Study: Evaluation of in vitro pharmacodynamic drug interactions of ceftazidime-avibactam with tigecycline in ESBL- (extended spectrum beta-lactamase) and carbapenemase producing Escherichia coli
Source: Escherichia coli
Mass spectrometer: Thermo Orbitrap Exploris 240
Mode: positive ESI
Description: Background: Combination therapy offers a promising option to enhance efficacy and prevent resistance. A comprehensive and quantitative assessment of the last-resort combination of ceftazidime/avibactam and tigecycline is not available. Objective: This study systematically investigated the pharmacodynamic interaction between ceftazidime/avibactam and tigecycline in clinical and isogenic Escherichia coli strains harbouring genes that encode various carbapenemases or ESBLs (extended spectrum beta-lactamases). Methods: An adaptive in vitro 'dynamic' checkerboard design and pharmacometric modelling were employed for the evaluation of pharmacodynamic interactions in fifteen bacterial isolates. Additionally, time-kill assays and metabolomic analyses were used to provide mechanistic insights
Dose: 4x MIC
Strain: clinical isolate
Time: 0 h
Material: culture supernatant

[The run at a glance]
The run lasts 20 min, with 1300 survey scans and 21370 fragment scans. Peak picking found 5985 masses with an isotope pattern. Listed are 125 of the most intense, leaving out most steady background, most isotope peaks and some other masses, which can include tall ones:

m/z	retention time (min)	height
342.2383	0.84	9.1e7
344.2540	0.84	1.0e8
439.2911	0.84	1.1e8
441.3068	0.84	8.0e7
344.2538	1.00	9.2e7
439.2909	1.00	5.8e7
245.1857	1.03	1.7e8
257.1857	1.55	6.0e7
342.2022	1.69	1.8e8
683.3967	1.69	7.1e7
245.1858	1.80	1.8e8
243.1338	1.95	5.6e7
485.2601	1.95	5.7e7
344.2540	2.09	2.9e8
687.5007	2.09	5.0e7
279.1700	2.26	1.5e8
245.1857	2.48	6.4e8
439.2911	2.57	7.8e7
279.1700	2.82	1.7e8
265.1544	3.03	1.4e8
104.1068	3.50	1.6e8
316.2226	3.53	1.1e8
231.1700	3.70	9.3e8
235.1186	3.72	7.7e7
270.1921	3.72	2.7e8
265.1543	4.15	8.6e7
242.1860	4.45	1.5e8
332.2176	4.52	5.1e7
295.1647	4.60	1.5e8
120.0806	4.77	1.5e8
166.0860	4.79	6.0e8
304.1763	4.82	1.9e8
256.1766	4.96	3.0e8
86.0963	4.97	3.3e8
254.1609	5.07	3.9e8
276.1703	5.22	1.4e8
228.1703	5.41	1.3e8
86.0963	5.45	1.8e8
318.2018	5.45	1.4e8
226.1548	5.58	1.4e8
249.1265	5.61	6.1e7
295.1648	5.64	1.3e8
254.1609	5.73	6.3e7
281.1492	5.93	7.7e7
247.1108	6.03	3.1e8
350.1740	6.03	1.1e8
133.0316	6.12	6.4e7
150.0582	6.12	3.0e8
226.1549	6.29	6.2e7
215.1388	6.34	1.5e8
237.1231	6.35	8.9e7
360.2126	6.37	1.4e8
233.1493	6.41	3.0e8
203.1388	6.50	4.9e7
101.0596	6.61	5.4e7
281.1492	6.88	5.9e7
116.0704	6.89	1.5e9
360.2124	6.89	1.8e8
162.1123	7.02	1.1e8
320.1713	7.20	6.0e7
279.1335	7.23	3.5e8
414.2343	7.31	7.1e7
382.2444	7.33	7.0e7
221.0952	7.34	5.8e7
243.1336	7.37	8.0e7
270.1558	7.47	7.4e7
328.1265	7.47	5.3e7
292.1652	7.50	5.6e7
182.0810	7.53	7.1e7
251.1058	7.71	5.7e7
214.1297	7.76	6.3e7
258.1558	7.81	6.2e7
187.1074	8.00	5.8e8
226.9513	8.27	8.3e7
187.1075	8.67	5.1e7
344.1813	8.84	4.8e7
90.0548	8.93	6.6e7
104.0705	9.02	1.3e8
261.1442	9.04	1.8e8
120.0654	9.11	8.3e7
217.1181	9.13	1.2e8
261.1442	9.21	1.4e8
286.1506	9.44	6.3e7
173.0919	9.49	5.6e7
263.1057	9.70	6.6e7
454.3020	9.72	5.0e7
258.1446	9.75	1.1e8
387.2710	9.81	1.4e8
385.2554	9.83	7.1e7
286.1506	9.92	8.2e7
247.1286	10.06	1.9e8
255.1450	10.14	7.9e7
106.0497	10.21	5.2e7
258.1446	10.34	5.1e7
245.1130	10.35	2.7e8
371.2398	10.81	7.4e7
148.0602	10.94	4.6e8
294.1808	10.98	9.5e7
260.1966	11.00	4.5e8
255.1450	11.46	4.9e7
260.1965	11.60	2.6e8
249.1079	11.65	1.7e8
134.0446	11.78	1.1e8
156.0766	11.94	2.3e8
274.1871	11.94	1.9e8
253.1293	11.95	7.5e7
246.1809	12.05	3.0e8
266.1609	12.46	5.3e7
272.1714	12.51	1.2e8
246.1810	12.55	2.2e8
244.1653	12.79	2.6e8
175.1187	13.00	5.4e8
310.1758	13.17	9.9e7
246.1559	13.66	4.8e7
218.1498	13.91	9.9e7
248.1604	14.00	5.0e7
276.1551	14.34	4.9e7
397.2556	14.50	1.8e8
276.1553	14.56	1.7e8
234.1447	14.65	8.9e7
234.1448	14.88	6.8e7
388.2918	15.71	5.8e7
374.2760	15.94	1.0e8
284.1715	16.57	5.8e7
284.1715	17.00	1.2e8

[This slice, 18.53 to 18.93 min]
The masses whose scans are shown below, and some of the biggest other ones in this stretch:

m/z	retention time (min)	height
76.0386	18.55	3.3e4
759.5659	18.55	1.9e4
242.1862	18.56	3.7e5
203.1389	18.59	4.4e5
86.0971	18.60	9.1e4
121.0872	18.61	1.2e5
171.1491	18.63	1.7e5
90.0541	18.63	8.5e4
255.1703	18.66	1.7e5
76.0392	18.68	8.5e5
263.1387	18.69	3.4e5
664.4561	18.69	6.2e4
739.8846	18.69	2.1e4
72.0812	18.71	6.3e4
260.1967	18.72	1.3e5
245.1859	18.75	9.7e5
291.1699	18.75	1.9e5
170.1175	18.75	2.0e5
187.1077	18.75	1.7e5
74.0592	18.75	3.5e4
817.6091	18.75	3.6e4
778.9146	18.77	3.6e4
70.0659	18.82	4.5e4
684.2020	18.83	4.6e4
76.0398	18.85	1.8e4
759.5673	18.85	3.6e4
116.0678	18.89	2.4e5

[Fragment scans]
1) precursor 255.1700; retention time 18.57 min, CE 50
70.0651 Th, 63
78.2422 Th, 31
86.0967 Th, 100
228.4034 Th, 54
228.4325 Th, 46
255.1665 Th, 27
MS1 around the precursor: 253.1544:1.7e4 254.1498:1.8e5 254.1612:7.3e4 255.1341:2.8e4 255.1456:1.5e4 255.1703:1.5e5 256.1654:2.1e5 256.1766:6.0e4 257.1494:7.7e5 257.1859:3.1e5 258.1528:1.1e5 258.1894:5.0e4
Best ion formula, uncertain: C13H23N2O3+. Estimated probability 0.68.
Assigned peaks:
  86.0967 C5H12N+ loss of C8H11NO3
  70.0651 C4H8N+ loss of C9H15NO3

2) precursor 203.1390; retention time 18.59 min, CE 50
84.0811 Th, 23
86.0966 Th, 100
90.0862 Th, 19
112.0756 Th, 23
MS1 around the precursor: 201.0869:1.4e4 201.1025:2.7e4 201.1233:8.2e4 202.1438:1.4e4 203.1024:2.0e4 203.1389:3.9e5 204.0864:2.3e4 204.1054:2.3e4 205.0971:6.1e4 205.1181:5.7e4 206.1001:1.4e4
Ion C9H19N2O3+, likely [M+H]+ of C9H18N2O3; structure open. Estimated probability 0.72.
Assigned peaks:
  112.0756 C6H10NO+ loss of C3H9NO2
  86.0966 C5H12N+ loss of C4H7NO3
  84.0811 C5H10N+ loss of C4H9NO3
Possible structures for C9H18N2O3 [M+H]+ (probability):
  Leu-ala, CC(C)CC(N)C(=O)NC(C)C(=O)O (0.10)
  Ala-Leu, CC(C)CC(NC(=O)C(C)N)C(=O)O (0.04)
  none of these (0.86)

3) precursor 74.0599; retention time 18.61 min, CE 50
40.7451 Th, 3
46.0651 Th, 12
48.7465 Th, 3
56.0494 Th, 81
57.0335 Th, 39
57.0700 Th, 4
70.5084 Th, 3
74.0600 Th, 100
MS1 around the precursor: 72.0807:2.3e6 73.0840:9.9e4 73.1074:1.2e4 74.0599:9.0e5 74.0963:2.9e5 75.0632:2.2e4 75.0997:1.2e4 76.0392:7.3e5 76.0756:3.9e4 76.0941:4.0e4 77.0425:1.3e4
Ion C3H8NO+, likely [M+H]+ of C3H7NO; structure open. Estimated probability 0.89.
Assigned peaks:
  74.0600 C3H8NO+ (precursor)
  57.0335 C3H5O+ loss of NH3
  56.0494 C3H6N+ loss of H2O
  46.0651 C2H8N+ loss of CO
Possible structures for C3H7NO [M+H]+ (probability):
  Aminoacetone, CC(=O)CN (0.39)
  Propanamide, CCC(N)=O (0.09)
  2-aminoprop-2-en-1-ol, C=C(N)CO (0.03)
  none of these (0.49)

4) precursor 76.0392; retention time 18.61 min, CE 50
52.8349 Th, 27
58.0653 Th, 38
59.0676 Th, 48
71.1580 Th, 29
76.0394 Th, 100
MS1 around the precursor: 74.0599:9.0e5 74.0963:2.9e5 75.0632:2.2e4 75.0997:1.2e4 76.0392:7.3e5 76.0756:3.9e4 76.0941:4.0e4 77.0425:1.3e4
Best ion formula, uncertain: C2H6NO2+.

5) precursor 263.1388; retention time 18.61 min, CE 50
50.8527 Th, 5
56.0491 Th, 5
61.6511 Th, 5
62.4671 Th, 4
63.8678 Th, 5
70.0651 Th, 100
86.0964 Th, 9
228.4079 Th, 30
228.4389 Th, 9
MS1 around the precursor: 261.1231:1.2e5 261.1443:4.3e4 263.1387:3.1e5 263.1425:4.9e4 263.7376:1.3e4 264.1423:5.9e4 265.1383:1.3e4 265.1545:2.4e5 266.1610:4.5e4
Best ion formula, uncertain: C14H19N2O3+. Estimated probability 0.80.
Assigned peaks:
  86.0964 C5H12N+ loss of C9H7NO3
  70.0651 C4H8N+ loss of C10H11NO3
  56.0491 C3H6N+

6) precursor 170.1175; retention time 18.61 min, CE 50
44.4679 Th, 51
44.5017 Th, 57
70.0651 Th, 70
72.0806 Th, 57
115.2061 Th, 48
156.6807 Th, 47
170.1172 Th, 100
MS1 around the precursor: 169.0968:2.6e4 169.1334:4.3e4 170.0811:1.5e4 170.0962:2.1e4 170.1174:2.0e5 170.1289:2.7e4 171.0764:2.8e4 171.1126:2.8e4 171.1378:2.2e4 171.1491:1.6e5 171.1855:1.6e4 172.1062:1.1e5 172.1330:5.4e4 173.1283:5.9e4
Ion C9H16NO2+, likely [M+H]+ of C9H15NO2; structure open.

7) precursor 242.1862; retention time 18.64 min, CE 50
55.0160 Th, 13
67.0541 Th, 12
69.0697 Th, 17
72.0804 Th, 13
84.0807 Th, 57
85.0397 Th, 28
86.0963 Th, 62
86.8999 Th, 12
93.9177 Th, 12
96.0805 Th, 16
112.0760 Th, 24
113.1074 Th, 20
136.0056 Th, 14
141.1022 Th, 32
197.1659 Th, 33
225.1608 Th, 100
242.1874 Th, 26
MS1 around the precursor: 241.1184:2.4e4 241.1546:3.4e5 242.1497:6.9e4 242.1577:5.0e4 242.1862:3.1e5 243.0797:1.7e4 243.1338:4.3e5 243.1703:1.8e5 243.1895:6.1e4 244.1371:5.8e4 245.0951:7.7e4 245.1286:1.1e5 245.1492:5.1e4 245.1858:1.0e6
Ion C12H24N3O2+, likely [M+H]+ of C12H23N3O2; structure open. Estimated probability 0.73.
Assigned peaks:
  242.1874 C12H24N3O2+ (precursor)
  141.1022 C7H13N2O+ loss of C5H11NO
  113.1074 C6H13N2+ loss of C6H11NO2
  112.0760 C6H10NO+ loss of C6H14N2O
  96.0805 C6H10N+ loss of C6H14N2O2
  86.0963 C5H12N+ loss of C7H12N2O2
  85.0397 C3H5N2O+ loss of C9H19NO
  84.0807 C5H10N+ loss of C7H14N2O2
  72.0804 C4H10N+ loss of C8H14N2O2
  69.0697 C5H9+ loss of C7H15N3O2
  67.0541 C5H7+ loss of C7H17N3O2
Possible structures for C12H23N3O2 [M+H]+ (probability):
  3-(4-aminobutyl)-6-(2-methylpropyl)piperazine-2,5-dione, CC(C)CC1NC(=O)C(CCCCN)NC1=O (0.34)
  3-(4-aminobutyl)-6-[(2S)-butan-2-yl]piperazine-2,5-dione, CCC(C)C1NC(=O)C(CCCCN)NC1=O (in silico) (0.12)
  none of these (0.54)

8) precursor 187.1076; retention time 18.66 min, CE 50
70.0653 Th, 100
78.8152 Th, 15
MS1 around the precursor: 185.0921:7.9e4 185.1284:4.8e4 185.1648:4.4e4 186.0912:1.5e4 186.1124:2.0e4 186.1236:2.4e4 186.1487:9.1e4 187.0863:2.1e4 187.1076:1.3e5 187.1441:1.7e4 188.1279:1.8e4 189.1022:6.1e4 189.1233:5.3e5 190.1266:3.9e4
Ion C8H15N2O3+, likely [M+H]+ of C8H14N2O3; structure open. A better scan would help confirm this. Estimated probability 0.73.
Assigned peaks:
  70.0653 C4H8N+ loss of C4H7NO3

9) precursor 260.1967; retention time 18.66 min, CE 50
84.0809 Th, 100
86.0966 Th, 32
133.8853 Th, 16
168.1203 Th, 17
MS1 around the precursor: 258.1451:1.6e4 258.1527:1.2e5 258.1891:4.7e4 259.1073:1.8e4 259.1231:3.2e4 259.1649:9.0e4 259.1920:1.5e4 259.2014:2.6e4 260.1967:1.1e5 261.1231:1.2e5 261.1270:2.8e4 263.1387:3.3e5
[M+H]+ of C12H25N3O3; probably H-Lys-Leu-OH, CC(C)CC(NC(=O)C(N)CCCCN)C(=O)O or a near isomer. Estimated probability 0.82.
Assigned peaks:
  86.0966 C5H12N+ loss of C7H14N2O3
  84.0809 C5H10N+ loss of C7H16N2O3
Possible structures for C12H25N3O3 [M+H]+ (probability):
  H-Lys-Leu-OH, CC(C)CC(NC(=O)C(N)CCCCN)C(=O)O (0.29)
  none of these (0.71)

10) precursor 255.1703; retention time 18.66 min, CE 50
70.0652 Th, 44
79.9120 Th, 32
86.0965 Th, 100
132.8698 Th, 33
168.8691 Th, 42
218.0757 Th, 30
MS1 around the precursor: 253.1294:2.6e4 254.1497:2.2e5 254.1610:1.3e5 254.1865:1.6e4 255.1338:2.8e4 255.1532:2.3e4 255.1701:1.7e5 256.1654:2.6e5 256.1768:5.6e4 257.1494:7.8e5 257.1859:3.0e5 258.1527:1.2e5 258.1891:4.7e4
Ion C13H23N2O3+, likely [M+H]+ of C13H22N2O3; structure open. A better scan would help confirm this. Estimated probability 0.78.
Assigned peaks:
  86.0965 C5H12N+ loss of C8H11NO3
  70.0652 C4H8N+ loss of C9H15NO3

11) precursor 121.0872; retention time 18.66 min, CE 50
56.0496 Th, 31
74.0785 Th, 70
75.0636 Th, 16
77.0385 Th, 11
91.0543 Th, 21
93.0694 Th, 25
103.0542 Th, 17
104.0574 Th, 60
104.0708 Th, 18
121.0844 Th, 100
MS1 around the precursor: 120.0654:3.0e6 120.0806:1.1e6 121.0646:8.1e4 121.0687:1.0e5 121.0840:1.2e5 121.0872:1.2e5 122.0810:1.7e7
Low-mass fragments fit 93.0694 C7H9+, 91.0543 C7H7+, 77.0385 C6H5+, 56.0496 C3H6N+. Often a marker: 91.0543 (benzyl or tropylium); isomers are possible. No confident formula. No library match. The spectrum may be mixed.

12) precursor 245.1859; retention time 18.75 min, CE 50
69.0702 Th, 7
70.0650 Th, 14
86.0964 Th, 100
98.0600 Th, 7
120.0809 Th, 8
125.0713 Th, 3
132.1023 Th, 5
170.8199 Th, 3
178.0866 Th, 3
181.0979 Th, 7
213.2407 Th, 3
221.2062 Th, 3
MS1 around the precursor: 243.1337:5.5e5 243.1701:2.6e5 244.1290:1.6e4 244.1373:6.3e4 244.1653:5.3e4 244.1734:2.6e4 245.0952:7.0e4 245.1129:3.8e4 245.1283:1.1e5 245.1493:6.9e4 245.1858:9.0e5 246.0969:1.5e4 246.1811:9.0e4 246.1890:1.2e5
Tentatively H-Leu-Ile-OH, CCC(C)C(NC(=O)C(N)CC(C)C)C(=O)O or a related isomer (C12H24N2O3, [M+H]+). Estimated probability 0.56.
Assigned peaks:
  132.1023 C6H14NO2+ loss of C6H11NO
  120.0809 C8H10N+
  98.0600 C5H8NO+ loss of C7H17NO2
  86.0964 C5H12N+ loss of C7H13NO3
  70.0650 C4H8N+ loss of C8H17NO3
  69.0702 C5H9+ loss of C7H16N2O3

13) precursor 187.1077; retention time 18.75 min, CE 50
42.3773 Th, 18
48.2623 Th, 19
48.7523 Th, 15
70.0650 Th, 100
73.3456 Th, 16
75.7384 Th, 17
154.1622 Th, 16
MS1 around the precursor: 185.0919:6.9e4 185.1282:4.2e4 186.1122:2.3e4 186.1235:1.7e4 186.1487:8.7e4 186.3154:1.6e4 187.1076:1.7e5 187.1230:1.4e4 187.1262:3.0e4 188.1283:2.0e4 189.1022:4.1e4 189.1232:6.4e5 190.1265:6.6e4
The ion is C8H15N2O3+. A better scan would help confirm this. Some main peaks are unassigned, so the spectrum may be mixed.

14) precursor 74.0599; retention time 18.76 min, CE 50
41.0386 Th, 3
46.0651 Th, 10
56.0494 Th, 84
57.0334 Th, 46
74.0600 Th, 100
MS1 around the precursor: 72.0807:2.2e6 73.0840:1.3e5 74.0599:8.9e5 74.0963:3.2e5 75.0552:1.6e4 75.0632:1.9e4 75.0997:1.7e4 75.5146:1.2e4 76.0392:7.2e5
Ion C3H8NO+, likely [M+H]+ of C3H7NO; structure open. Estimated probability 0.89.
Assigned peaks:
  74.0600 C3H8NO+ (precursor)
  57.0334 C3H5O+ loss of NH3
  56.0494 C3H6N+ loss of H2O
  46.0651 C2H8N+ loss of CO
Possible structures for C3H7NO [M+H]+ (probability):
  Aminoacetone, CC(=O)CN (0.39)
  Propanamide, CCC(N)=O (0.09)
  2-aminoprop-2-en-1-ol, C=C(N)CO (0.03)
  none of these (0.49)

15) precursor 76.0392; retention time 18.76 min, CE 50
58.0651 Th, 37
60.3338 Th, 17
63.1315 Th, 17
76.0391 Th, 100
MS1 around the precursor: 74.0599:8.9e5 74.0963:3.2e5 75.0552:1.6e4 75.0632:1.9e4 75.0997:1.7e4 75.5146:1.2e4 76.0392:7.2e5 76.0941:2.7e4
Best ion formula, uncertain: C2H6NO2+. A better scan would help confirm this.

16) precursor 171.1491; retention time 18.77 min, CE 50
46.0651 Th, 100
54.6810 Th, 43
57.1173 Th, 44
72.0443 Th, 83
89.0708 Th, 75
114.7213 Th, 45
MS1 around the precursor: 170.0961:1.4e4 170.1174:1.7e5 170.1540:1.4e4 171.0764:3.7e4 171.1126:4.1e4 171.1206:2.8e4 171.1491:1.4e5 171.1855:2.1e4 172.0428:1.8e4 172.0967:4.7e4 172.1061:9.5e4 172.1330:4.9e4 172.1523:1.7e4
Tentatively 3-Cyclohexyl-1,1-dimethylurea, CN(C)C(=O)NC1CCCCC1 (C9H18N2O, [M+H]+). Estimated probability 0.65. The spectrum may be mixed.
Assigned peaks:
  89.0708 C3H9N2O+ loss of C6H10
  72.0443 C3H6NO+ loss of C6H13N
  46.0651 C2H8N+ loss of C7H11NO
Possible structures for C9H18N2O [M+H]+ (probability):
  3-Cyclohexyl-1,1-dimethylurea, CN(C)C(=O)NC1CCCCC1 (0.65)
  none of these (0.35)

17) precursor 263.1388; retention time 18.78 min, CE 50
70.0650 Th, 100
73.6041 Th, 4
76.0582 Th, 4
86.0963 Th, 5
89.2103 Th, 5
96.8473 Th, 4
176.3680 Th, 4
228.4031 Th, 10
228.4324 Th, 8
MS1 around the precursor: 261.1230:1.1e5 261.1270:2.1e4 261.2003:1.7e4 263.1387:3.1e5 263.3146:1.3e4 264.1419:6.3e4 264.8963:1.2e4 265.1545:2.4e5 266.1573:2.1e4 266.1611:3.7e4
Best ion formula, uncertain: C14H19N2O3+. Estimated probability 0.79.
Assigned peaks:
  86.0963 C5H12N+ loss of C9H7NO3
  70.0650 C4H8N+ loss of C10H11NO3
Possible structures for C14H18N2O3 [M+H]+ (probability):
  Prolylyphenylalanine, O=C(O)C(Cc1ccccc1)NC(=O)C1CCCN1 (0.27)
  none of these (0.73)

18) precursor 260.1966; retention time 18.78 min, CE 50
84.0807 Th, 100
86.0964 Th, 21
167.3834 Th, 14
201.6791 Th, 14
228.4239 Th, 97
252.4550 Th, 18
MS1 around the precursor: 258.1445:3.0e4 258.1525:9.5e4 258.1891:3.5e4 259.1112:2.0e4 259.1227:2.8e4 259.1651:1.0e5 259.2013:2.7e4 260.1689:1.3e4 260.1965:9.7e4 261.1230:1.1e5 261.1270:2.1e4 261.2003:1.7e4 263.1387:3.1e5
Ion C12H26N3O3+, likely [M+H]+ of C12H25N3O3; structure open. Some main peaks are unassigned, so the spectrum may be mixed.

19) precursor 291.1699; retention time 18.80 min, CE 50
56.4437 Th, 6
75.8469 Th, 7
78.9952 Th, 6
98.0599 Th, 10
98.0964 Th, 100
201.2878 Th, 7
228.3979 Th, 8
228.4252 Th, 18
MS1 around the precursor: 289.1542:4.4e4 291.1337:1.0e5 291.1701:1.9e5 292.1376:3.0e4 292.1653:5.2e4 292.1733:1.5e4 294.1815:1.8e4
Ion C16H23N2O3+, likely [M+H]+ of C16H22N2O3; structure open. Estimated probability 0.82.
Assigned peaks:
  98.0964 C6H12N+ loss of C10H11NO3
  98.0599 C5H8NO+ loss of C11H15NO2
Possible structures for C16H22N2O3 [M+H]+ (probability):
  ethyl piperidinoacetylaminobenzoate, CCOC(=O)c1ccc(NC(=O)CN2CCCCC2)cc1 (0.48)
  none of these (0.52)

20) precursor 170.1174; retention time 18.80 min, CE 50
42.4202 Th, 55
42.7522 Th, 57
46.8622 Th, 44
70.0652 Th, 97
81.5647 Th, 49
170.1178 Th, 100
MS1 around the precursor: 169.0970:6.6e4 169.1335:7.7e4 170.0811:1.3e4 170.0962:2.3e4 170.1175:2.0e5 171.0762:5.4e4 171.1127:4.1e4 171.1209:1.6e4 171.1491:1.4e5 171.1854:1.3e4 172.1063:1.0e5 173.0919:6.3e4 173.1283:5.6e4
The ion is C9H16NO2+. A better scan would help confirm this. Some main peaks are unassigned, so the spectrum may be mixed.

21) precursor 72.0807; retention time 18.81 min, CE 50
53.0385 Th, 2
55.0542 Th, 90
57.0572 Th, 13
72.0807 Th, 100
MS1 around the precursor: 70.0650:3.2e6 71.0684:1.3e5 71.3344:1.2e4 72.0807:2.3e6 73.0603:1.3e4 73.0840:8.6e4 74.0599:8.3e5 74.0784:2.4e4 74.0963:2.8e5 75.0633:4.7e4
The ion is C4H10N+. Possibly formed in the source. Estimated probability 1.00.
Assigned peaks:
  72.0807 C4H10N+ (precursor)
  55.0542 C4H7+ loss of NH3

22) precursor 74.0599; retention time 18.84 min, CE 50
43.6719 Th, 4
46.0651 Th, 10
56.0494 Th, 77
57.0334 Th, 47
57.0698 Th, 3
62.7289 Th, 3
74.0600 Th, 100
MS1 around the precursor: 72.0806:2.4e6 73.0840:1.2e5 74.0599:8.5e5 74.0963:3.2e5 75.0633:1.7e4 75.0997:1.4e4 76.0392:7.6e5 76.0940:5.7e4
Ion C3H8NO+, likely [M+H]+ of C3H7NO; structure open. Estimated probability 0.89.
Assigned peaks:
  74.0600 C3H8NO+ (precursor)
  57.0334 C3H5O+ loss of NH3
  56.0494 C3H6N+ loss of H2O
  46.0651 C2H8N+ loss of CO
Possible structures for C3H7NO [M+H]+ (probability):
  Aminoacetone, CC(=O)CN (0.39)
  Propanamide, CCC(N)=O (0.09)
  2-aminoprop-2-en-1-ol, C=C(N)CO (0.03)
  none of these (0.49)

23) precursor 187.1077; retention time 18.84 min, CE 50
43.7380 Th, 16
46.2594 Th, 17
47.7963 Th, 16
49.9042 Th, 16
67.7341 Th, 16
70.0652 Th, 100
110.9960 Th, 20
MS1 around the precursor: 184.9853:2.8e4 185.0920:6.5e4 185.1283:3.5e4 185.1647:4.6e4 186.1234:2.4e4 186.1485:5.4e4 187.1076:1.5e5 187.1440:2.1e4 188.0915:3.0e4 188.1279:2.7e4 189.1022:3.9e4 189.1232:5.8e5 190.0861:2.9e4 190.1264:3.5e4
Ion C8H15N2O3+, likely [M+H]+ of C8H14N2O3; structure open. Some main peaks are unassigned, so the spectrum may be mixed.

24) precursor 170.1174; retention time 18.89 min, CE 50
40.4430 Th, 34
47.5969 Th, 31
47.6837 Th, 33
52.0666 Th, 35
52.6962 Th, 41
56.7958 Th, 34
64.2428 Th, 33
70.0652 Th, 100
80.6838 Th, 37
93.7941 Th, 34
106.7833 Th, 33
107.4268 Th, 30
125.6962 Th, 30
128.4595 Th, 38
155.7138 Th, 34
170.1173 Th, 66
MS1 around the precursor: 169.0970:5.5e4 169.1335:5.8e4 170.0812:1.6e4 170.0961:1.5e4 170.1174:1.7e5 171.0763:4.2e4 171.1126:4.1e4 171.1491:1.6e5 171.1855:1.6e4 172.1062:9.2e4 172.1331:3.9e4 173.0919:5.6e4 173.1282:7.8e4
Ion C9H16NO2+, likely [M+H]+ of C9H15NO2; structure open. Some main peaks are unassigned, so the spectrum may be mixed.

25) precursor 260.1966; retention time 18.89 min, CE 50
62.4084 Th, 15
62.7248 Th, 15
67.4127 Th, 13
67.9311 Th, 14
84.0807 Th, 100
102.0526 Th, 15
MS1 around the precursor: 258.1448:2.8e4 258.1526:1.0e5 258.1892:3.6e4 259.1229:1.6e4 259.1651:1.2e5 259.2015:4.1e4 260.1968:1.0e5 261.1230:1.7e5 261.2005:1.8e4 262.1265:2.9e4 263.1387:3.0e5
Best ion formula, uncertain: C12H26N3O3+. Estimated probability 0.71. Likely class: Carboxylic acids and derivatives.
Assigned peaks:
  84.0807 C5H10N+ loss of C7H16N2O3

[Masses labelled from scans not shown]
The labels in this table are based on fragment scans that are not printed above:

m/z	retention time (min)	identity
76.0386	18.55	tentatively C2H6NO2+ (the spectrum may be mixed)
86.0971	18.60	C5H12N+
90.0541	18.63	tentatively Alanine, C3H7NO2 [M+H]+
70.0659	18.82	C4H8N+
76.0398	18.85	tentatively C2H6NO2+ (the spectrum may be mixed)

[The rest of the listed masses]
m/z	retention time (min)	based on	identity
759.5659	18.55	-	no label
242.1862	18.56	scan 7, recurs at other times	probably C12H23N3O2 [M+H]+ (perhaps background, or a peak's tail)
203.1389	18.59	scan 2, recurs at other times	probably C9H18N2O3 [M+H]+ (perhaps background, or a peak's tail)
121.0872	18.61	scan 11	no label
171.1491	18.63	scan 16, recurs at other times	tentatively 3-Cyclohexyl-1,1-dimethylurea, C9H18N2O [M+H]+ (the spectrum may be mixed) (perhaps background, or a peak's tail)
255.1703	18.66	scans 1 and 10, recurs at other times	probably C13H22N2O3 [M+H]+ (perhaps background, or a peak's tail)
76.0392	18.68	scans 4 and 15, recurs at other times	tentatively C2H6NO2+ (perhaps background, or a peak's tail)
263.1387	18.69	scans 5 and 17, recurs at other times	tentatively C14H19N2O3+ (perhaps background, or a peak's tail)
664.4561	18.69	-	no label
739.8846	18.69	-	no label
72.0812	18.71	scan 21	C4H10N+
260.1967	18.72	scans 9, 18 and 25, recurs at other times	likely H-Lys-Leu-OH or an isomer, C12H25N3O3 [M+H]+ (perhaps background, or a peak's tail)
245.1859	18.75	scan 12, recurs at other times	tentatively H-Leu-Ile-OH or an isomer, C12H24N2O3 [M+H]+ (perhaps background, or a peak's tail)
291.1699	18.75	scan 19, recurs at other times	probably C16H22N2O3 [M+H]+ (perhaps background, or a peak's tail)
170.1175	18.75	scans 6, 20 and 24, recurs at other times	probably C9H15NO2 [M+H]+ (perhaps background, or a peak's tail)
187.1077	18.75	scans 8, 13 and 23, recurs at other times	probably C8H14N2O3 [M+H]+ (perhaps background, or a peak's tail)
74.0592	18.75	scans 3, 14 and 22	probably C3H7NO [M+H]+
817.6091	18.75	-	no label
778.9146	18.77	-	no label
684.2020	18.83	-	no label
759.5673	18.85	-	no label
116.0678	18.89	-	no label